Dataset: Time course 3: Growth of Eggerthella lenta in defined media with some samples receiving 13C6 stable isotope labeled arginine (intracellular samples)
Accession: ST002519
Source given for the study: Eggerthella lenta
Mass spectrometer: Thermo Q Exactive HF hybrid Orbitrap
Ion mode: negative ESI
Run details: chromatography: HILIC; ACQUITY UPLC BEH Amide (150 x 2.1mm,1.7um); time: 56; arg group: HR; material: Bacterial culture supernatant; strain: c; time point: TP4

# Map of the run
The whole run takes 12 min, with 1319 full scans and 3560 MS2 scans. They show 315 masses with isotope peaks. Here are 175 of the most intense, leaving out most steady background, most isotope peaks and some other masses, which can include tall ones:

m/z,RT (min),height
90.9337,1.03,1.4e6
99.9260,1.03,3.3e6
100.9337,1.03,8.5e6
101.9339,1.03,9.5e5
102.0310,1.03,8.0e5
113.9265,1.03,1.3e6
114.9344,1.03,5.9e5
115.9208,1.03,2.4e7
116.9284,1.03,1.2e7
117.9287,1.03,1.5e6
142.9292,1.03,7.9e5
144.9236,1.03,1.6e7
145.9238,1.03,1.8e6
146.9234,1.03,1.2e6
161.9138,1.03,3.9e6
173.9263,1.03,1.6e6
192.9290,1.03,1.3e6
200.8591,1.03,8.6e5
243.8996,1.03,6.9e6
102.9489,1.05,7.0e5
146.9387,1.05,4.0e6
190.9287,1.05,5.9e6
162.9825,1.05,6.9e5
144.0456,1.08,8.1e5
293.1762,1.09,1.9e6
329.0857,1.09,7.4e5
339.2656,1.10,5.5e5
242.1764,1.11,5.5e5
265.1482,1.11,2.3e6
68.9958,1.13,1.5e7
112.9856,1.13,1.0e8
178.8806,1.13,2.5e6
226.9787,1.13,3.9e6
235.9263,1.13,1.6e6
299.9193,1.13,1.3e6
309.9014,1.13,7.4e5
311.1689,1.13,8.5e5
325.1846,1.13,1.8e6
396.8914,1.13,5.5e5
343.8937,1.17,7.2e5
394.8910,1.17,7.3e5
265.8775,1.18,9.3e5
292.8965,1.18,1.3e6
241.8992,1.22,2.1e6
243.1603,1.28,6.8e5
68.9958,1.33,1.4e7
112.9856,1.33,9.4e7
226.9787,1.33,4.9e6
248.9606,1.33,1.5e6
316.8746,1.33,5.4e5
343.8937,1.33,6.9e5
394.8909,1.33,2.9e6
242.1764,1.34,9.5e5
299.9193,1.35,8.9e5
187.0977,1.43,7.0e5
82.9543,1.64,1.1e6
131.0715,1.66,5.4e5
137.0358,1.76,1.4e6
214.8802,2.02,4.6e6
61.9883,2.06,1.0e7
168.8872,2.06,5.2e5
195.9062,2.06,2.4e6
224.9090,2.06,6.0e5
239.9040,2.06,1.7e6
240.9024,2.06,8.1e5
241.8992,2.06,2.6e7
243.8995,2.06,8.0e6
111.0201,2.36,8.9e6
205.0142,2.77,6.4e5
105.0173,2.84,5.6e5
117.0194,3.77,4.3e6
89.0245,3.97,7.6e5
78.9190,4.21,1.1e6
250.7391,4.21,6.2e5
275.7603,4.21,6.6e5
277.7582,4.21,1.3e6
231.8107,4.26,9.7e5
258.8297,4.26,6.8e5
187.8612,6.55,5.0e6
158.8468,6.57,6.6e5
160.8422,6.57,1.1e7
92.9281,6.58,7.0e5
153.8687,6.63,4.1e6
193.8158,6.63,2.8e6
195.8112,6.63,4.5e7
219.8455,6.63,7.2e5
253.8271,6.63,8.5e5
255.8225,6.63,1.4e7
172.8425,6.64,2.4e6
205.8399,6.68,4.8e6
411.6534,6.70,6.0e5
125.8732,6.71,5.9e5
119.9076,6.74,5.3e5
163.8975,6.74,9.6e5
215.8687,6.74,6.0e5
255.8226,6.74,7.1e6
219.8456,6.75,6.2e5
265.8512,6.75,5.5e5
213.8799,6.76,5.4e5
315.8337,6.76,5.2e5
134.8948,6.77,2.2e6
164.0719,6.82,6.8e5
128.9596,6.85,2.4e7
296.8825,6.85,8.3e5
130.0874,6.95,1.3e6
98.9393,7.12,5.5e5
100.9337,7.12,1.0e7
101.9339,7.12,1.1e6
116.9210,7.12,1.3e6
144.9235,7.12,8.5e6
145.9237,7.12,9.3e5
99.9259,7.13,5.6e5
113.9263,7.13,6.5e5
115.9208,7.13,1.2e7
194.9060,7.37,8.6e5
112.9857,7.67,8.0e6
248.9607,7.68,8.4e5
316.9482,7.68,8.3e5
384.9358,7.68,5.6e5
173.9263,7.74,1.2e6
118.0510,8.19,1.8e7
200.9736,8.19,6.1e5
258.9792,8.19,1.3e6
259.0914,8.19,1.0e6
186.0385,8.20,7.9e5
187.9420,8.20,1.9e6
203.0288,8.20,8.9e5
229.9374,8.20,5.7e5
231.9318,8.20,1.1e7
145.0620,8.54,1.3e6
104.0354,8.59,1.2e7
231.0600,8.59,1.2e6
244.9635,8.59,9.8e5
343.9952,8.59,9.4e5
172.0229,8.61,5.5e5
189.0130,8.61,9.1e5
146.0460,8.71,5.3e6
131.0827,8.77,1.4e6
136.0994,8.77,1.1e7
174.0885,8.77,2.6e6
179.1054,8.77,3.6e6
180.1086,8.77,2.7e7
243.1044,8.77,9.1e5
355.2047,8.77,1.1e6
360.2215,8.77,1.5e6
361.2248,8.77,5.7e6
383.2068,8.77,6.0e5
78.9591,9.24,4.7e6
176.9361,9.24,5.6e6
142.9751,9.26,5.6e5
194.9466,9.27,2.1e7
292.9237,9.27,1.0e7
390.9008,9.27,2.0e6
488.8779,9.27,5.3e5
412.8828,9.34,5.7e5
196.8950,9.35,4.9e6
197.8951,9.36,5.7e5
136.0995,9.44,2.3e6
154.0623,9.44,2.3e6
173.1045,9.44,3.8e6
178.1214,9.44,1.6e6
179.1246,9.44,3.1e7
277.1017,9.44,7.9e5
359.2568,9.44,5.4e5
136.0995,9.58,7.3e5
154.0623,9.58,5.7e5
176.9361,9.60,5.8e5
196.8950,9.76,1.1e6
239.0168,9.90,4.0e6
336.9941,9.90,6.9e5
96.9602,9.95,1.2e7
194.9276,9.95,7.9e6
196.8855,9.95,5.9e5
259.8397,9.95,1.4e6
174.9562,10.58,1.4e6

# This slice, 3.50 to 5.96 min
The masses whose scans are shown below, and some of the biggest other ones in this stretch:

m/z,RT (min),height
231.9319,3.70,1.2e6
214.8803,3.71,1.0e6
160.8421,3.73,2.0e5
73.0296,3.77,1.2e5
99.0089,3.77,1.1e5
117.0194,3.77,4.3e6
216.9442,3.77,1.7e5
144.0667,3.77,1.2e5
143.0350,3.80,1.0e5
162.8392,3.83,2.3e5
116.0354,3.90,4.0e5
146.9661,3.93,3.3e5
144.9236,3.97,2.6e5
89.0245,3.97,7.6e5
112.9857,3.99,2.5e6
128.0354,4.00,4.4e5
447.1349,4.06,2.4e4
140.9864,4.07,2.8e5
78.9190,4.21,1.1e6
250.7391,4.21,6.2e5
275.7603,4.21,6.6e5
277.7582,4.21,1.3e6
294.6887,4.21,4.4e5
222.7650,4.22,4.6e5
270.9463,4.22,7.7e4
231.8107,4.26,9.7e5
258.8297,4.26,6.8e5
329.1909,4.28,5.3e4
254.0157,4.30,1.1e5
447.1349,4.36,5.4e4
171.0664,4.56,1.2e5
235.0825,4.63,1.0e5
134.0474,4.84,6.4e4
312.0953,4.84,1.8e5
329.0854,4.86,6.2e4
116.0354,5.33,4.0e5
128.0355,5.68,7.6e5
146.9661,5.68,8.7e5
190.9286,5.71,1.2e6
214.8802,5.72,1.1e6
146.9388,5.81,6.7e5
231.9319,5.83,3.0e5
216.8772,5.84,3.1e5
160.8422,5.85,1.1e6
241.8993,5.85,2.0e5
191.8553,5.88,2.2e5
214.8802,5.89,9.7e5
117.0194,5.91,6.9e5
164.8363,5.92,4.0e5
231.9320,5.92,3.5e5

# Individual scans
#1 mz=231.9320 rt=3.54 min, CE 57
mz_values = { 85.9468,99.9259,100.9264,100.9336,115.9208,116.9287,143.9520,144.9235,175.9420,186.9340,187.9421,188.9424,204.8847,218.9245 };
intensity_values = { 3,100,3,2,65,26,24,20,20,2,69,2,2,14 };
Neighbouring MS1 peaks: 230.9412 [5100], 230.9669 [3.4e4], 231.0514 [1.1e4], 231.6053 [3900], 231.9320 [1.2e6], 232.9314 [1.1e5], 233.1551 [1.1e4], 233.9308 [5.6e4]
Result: Reads as inorganic or metal-containing ion. (p = 0.80)

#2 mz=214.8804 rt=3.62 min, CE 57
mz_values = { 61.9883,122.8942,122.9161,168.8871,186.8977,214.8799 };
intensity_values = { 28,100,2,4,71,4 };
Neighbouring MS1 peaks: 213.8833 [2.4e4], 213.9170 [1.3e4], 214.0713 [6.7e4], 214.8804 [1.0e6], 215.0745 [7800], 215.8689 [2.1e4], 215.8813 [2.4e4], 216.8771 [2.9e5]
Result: Reads as inorganic or metal-containing ion. (p = 0.80)

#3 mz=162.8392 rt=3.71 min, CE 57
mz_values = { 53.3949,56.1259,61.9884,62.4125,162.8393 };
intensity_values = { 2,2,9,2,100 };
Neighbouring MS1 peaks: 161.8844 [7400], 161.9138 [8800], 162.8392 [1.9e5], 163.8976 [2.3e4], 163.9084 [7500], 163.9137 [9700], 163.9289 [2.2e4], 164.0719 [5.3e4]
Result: Reads as inorganic or metal-containing ion. This scan alone may not settle the call. (p = 0.78)

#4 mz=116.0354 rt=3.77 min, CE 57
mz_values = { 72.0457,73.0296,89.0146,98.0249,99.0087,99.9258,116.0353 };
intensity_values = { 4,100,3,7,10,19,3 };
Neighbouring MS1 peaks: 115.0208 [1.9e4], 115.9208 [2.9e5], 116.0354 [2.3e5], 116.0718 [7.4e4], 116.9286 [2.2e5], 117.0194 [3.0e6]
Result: Ion formula C4H6NO3-; adduct and structure open. (p = 1.00).
Peak formulas, by exact mass: 116.0353: C4H6NO3- (precursor) | 99.0087: C4H3O3- (NH3 lost) | 98.0249: C4H4NO2- (H2O lost) | 73.0296: C3H5O2- (HNCO lost) | 72.0457: C3H6NO- (CO2 lost)

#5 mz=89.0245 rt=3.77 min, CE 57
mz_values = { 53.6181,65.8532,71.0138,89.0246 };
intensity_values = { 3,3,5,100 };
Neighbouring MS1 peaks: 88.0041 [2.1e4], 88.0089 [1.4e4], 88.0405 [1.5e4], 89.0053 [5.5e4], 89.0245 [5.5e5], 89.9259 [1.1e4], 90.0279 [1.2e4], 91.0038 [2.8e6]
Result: Ion formula C3H5O3-; adduct and structure open. This scan alone may not settle the call.

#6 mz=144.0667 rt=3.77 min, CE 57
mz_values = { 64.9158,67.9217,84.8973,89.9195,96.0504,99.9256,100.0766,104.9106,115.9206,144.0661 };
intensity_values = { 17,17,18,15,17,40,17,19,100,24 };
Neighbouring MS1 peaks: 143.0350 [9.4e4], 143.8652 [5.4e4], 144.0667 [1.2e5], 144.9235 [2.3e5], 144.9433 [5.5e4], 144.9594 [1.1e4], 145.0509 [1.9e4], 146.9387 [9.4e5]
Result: Reads as inorganic or metal-containing ion. (p = 0.80)

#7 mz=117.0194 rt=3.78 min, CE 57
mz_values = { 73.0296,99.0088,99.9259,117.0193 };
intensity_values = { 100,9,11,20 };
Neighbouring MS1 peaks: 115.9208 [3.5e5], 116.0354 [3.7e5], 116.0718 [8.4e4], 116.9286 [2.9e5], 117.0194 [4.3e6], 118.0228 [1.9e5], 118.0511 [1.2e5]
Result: Likely Succinic acid, O=C(O)CCC(=O)O (C4H6O4, [M-H]-). (p = 0.74).
Peak formulas, by exact mass: 117.0193: C4H5O4- (precursor) | 99.0088: C4H3O3- (H2O lost) | 73.0296: C3H5O2- (CO2 lost)
Possible structures for C4H6O4 [M-H]- (probability): Succinic acid, O=C(O)CCC(=O)O, p=0.74 | not listed, p=0.26

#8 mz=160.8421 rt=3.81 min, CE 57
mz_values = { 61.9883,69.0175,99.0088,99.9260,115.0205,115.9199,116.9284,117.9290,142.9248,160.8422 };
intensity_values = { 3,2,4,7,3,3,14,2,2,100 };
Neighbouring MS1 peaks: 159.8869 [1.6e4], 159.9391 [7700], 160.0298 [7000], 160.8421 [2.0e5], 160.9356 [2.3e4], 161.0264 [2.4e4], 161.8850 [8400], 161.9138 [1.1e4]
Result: Reads as inorganic or metal-containing ion. (p = 0.80)

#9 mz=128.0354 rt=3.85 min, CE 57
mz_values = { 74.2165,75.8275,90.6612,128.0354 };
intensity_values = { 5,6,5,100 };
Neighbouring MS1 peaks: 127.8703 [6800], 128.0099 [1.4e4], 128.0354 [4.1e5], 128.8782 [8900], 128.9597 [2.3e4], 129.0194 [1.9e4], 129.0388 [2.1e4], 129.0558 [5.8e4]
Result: Ion formula probably C5H6NO3-. This scan alone may not settle the call.

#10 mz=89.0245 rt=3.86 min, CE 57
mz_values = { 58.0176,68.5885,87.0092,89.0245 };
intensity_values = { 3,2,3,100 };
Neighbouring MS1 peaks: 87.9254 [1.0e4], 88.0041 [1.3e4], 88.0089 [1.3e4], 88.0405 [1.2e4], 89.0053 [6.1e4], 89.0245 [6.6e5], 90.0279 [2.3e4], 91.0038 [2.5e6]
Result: Ion formula C3H5O3-; adduct and structure open. This scan alone may not settle the call.

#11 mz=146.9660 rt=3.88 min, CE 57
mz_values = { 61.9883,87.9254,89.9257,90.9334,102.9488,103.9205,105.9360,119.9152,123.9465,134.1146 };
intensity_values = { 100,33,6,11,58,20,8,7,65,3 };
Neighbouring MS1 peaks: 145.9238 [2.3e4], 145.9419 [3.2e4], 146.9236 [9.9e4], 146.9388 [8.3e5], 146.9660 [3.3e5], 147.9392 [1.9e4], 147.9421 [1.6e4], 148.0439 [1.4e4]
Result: Reads as inorganic or metal-containing ion. (p = 0.80) The spectrum may be mixed.

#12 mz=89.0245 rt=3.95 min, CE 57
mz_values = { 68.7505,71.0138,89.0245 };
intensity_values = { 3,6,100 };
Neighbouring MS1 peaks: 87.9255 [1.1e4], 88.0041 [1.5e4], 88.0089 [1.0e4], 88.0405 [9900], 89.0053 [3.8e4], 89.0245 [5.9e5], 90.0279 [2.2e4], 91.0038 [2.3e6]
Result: C3H5O3-; most likely C3H6O3 as [M-H]-. No structure assigned. (p = 0.87). Likely class: Organooxygen compounds. This scan alone may not settle the call.
Peak formulas, by exact mass: 89.0245: C3H5O3- (precursor) | 71.0138: C3H3O2- (H2O lost)
Possible structures for C3H6O3 [M-H]- (probability): Dihydroxyacetone, O=C(CO)CO, p=0.32 | 1,1-dihydroxypropan-2-one, CC(=O)C(O)O, p=0.09 | prop-2-ene-1,1,2-triol, C=C(O)C(O)O, p=0.07 | Lactic acid, CC(O)C(=O)O, p=0.06 | not listed, p=0.46

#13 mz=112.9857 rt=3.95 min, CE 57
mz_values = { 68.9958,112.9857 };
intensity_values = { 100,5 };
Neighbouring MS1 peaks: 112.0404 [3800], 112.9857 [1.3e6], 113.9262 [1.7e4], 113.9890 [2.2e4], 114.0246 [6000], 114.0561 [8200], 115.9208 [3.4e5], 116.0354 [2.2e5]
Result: [M-H]- of C2HF3O2; best candidate, uncertain: Trifluoroacetic acid, O=C(O)C(F)(F)F. (p = 0.55). Likely class: Carboxylic acids and derivatives. This scan alone may not settle the call.
Peak formulas, by exact mass: 112.9857: C2F3O2- (precursor) | 68.9958: CF3- (CO2 lost)
Possible structures for C2HF3O2 [M-H]- (probability): Trifluoroacetic acid, O=C(O)C(F)(F)F, p=0.55 | 2,2-difluoro-2-hydroxyacetyl fluoride, O=C(F)C(O)(F)F, p=0.06 | difluoromethyl carbonofluoridate, O=C(F)OC(F)F, p=0.03 | not listed, p=0.36

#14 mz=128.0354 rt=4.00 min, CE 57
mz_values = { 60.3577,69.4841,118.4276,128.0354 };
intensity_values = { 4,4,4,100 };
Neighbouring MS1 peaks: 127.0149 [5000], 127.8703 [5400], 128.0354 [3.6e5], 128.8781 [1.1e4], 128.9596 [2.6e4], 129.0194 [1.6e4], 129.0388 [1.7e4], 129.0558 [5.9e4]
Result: Ion formula probably C5H6NO3-. This scan alone may not settle the call.

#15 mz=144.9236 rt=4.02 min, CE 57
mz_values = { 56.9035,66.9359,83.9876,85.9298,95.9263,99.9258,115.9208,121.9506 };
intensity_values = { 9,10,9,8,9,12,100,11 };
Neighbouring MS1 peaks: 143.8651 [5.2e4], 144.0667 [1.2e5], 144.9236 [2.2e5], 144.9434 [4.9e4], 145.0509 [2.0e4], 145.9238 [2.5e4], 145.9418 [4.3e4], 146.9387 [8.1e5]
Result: Reads as inorganic or metal-containing ion. (p = 0.80)

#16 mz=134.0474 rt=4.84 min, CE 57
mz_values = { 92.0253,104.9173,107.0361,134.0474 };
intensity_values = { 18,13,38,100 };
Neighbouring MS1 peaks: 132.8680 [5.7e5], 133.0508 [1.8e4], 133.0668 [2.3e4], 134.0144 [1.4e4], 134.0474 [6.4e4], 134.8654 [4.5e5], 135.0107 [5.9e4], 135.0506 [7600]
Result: Ion formula C5H4N5-; adduct and structure open. (p = 1.00).
Peak formulas, by exact mass: 134.0474: C5H4N5- (precursor) | 107.0361: C4H3N4- (HCN lost) | 92.0253: C4H2N3- (CH2N2 lost)

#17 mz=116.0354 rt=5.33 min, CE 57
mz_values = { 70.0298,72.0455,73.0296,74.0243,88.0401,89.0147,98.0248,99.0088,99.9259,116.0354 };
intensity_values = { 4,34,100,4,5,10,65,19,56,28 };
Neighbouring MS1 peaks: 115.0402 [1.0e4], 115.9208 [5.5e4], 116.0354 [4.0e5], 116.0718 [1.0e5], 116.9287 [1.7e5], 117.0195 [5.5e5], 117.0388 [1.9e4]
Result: Ion formula C4H6NO3-; adduct and structure open. (p = 1.00).
Peak formulas, by exact mass: 116.0354: C4H6NO3- (precursor) | 99.0088: C4H3O3- (NH3 lost) | 98.0248: C4H4NO2- (H2O lost) | 88.0401: C3H6NO2- (CO lost) | 74.0243: C2H4NO2- (C2H2O lost) | 73.0296: C3H5O2- (HNCO lost) | 72.0455: C3H6NO- (CO2 lost) | 70.0298: C3H4NO- (CH2O2 lost)

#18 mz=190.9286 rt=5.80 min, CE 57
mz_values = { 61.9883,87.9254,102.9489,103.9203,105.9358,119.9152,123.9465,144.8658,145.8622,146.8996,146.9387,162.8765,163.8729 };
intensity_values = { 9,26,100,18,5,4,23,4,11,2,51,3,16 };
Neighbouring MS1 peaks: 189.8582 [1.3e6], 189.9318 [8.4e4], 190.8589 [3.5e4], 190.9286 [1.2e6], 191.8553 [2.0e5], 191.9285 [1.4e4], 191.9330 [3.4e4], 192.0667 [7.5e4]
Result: Reads as inorganic or metal-containing ion. (p = 0.80)

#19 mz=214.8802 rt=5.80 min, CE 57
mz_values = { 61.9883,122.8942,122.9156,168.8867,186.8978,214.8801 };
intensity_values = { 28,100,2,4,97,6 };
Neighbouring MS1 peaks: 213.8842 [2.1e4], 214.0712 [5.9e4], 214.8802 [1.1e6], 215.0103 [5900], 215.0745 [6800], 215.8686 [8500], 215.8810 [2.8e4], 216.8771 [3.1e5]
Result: Reads as inorganic or metal-containing ion. (p = 0.80)

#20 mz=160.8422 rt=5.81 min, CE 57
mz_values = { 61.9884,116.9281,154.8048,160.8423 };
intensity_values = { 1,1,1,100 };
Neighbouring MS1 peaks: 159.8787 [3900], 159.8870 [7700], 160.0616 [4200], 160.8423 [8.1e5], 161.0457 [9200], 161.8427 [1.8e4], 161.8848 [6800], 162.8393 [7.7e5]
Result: Reads as inorganic or metal-containing ion. This scan alone may not settle the call. (p = 0.78)

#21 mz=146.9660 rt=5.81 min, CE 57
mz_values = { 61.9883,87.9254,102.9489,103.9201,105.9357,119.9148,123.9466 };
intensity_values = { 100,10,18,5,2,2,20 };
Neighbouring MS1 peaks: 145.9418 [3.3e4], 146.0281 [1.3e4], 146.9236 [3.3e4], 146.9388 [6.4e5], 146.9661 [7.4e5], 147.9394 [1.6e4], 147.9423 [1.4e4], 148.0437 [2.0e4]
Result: Reads as inorganic or metal-containing ion. This scan alone may not settle the call. (p = 0.78)

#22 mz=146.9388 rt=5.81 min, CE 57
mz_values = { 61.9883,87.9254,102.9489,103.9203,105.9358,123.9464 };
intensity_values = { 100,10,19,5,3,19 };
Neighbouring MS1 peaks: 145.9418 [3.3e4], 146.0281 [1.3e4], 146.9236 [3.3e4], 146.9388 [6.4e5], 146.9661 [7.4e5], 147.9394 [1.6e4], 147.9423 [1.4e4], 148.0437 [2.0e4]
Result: Reads as inorganic or metal-containing ion. (p = 0.80) The spectrum may be mixed.

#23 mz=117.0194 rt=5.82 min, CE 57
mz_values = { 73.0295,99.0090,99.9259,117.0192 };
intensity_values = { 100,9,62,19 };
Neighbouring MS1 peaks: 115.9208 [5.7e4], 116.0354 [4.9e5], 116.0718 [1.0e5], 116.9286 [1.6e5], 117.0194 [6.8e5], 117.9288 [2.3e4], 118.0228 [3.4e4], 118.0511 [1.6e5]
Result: Likely Succinic acid, O=C(O)CCC(=O)O (C4H6O4, [M-H]-). (p = 0.75).
Peak formulas, by exact mass: 117.0192: C4H5O4- (precursor) | 99.0090: C4H3O3- (H2O lost) | 73.0295: C3H5O2- (CO2 lost)
Possible structures for C4H6O4 [M-H]- (probability): Succinic acid, O=C(O)CCC(=O)O, p=0.75 | not listed, p=0.25

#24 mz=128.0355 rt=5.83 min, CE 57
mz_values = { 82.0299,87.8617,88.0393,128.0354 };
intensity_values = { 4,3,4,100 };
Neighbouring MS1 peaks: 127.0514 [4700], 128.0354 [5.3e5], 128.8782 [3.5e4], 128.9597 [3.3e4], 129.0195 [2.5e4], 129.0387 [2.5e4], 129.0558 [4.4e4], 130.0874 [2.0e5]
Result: Ion formula C5H6NO3-; adduct and structure open.

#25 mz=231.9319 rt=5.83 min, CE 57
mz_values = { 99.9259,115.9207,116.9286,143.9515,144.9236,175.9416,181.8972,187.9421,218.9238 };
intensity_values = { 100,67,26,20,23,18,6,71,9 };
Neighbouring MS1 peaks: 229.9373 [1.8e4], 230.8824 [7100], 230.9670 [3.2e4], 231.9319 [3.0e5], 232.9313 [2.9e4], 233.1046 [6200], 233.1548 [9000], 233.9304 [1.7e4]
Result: Reads as inorganic or metal-containing ion. (p = 0.80)

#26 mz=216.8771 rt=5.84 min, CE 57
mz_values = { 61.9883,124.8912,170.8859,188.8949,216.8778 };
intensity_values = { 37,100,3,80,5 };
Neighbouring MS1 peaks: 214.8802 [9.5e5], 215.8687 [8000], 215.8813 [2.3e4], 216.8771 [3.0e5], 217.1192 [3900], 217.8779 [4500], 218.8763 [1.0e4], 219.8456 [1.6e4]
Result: Reads as inorganic or metal-containing ion. (p = 0.80)

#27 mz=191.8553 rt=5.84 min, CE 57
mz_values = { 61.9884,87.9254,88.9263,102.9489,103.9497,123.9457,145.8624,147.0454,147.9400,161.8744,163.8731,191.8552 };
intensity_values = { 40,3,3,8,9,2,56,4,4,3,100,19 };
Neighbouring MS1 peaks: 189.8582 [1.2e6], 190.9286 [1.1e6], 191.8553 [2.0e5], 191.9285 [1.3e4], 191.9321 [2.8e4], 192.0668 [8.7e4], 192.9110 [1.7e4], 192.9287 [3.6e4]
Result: Reads as inorganic or metal-containing ion. (p = 0.80)

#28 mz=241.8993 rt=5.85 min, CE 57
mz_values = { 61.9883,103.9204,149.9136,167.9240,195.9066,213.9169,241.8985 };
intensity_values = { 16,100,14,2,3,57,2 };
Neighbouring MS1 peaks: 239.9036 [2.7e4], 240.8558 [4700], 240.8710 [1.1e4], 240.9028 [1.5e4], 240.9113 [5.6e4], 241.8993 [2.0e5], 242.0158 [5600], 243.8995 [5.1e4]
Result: Reads as inorganic or metal-containing ion. (p = 0.80)

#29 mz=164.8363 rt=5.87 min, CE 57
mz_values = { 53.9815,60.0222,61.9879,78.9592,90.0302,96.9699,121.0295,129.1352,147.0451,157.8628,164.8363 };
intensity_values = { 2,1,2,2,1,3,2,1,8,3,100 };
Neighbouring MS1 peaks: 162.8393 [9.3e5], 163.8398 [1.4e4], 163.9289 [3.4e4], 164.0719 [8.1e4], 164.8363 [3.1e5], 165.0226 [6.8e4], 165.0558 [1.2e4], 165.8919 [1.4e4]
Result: Reads as inorganic or metal-containing ion. This scan alone may not settle the call. (p = 0.78)

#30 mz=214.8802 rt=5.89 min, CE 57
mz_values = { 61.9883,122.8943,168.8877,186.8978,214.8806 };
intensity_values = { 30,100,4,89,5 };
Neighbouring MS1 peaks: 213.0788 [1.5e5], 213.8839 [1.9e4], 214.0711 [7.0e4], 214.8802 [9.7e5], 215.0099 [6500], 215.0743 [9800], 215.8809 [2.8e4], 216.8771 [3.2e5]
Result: Reads as inorganic or metal-containing ion. (p = 0.80)

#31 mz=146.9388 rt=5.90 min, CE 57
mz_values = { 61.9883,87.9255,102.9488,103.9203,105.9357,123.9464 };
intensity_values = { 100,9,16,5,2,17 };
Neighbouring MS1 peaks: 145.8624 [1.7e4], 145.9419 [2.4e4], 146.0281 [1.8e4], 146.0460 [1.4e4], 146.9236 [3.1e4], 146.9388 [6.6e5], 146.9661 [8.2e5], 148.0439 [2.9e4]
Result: Reads as inorganic or metal-containing ion. (p = 0.80) The spectrum may be mixed.

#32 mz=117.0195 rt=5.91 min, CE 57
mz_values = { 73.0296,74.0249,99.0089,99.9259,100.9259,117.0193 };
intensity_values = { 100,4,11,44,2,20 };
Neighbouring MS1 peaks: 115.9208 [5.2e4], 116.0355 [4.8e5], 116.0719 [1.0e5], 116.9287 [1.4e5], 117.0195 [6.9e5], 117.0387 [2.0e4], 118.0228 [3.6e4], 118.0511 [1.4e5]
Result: Likely Succinic acid, O=C(O)CCC(=O)O (C4H6O4, [M-H]-). (p = 0.75).
Peak formulas, by exact mass: 117.0193: C4H5O4- (precursor) | 99.0089: C4H3O3- (H2O lost) | 73.0296: C3H5O2- (CO2 lost)
Possible structures for C4H6O4 [M-H]- (probability): Succinic acid, O=C(O)CCC(=O)O, p=0.75 | not listed, p=0.25

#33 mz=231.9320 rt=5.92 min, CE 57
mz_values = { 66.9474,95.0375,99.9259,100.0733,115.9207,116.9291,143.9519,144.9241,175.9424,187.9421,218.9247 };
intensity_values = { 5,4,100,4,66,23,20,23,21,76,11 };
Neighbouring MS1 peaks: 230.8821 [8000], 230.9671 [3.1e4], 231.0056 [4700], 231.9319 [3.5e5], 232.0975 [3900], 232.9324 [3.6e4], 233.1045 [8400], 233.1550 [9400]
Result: Reads as inorganic or metal-containing ion. (p = 0.80)

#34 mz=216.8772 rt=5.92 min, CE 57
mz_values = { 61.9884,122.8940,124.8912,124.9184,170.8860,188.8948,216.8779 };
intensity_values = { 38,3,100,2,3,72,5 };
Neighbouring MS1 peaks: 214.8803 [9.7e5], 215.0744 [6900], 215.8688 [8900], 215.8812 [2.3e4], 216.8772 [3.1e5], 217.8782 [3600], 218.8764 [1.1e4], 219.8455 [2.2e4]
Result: Reads as inorganic or metal-containing ion. (p = 0.80)

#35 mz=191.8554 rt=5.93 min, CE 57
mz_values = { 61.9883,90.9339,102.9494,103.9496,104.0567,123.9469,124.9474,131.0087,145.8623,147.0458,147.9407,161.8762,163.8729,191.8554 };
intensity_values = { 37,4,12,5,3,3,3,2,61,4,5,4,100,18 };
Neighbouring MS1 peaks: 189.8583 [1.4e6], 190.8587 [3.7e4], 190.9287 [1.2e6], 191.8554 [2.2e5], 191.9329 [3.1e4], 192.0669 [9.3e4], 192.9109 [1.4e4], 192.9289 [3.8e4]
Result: Reads as inorganic or metal-containing ion. (p = 0.80)

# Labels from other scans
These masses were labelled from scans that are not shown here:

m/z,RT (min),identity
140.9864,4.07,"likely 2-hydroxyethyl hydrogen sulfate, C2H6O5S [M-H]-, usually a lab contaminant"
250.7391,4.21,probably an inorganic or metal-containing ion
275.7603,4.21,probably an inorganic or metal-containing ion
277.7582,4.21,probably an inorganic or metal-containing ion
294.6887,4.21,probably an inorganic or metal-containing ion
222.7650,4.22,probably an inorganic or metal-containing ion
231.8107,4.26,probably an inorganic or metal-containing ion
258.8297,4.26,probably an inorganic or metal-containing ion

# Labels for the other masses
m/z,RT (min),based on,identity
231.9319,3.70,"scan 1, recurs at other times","probably an inorganic or metal-containing ion (perhaps background, or a peak's tail)"
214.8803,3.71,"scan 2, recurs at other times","probably an inorganic or metal-containing ion (perhaps background, or a peak's tail)"
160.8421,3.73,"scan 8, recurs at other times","probably an inorganic or metal-containing ion (perhaps background, or a peak's tail)"
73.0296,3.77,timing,probably an in-source fragment of the molecule that gives 117.0194 (likely Succinic acid)
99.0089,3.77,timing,probably [M-H-H2O]- of the molecule that gives 117.0194 (likely Succinic acid)
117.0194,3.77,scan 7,"likely Succinic acid, C4H6O4 [M-H]-"
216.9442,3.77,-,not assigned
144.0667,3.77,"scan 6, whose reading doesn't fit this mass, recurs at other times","not assigned (perhaps background, or a peak's tail)"
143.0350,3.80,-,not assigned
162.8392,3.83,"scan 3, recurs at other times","probably an inorganic or metal-containing ion (perhaps background, or a peak's tail)"
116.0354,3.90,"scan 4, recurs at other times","C4H6NO3- (perhaps background, or a peak's tail)"
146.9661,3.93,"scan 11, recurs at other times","probably an inorganic or metal-containing ion (perhaps background, or a peak's tail)"
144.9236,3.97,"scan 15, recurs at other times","probably an inorganic or metal-containing ion (perhaps background, or a peak's tail)"
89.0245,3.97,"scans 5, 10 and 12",probably C3H6O3 [M-H]-
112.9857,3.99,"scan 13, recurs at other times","tentatively Trifluoroacetic acid, C2HF3O2 [M-H]-, usually a lab contaminant (perhaps background, or a peak's tail)"
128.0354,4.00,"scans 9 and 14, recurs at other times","tentatively C5H6NO3- (perhaps background, or a peak's tail)"
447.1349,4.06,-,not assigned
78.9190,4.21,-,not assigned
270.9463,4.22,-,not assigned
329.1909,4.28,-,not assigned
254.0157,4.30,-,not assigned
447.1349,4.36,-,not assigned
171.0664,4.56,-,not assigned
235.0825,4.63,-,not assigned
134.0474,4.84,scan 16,C5H4N5-
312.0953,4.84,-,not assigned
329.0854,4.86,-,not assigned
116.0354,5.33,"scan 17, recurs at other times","C4H6NO3- (perhaps background, or a peak's tail)"
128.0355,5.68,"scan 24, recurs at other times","probably C5H6NO3- (perhaps background, or a peak's tail)"
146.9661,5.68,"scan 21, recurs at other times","probably an inorganic or metal-containing ion (perhaps background, or a peak's tail)"
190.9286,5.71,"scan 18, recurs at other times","probably an inorganic or metal-containing ion (perhaps background, or a peak's tail)"
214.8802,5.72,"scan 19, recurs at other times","probably an inorganic or metal-containing ion (perhaps background, or a peak's tail)"
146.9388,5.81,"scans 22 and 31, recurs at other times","probably an inorganic or metal-containing ion (perhaps background, or a peak's tail)"
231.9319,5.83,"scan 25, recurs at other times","probably an inorganic or metal-containing ion (perhaps background, or a peak's tail)"
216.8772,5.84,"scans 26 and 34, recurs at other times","probably an inorganic or metal-containing ion (perhaps background, or a peak's tail)"
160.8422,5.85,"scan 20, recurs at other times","probably an inorganic or metal-containing ion (perhaps background, or a peak's tail)"
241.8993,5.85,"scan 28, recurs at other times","probably an inorganic or metal-containing ion (perhaps background, or a peak's tail)"
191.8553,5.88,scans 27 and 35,probably an inorganic or metal-containing ion
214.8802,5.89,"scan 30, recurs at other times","probably an inorganic or metal-containing ion (perhaps background, or a peak's tail)"
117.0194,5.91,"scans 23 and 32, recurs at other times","likely Succinic acid, C4H6O4 [M-H]- (perhaps background, or a peak's tail)"
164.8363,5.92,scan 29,probably an inorganic or metal-containing ion
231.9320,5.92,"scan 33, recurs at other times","probably an inorganic or metal-containing ion (perhaps background, or a peak's tail)"

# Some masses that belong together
- At 3.77 min, 3 masses probably come from one molecule, likely Succinic acid (C4H6O4): 117.0194 [M-H]-, 99.0089 [M-H-H2O]- and 73.0296 fragment.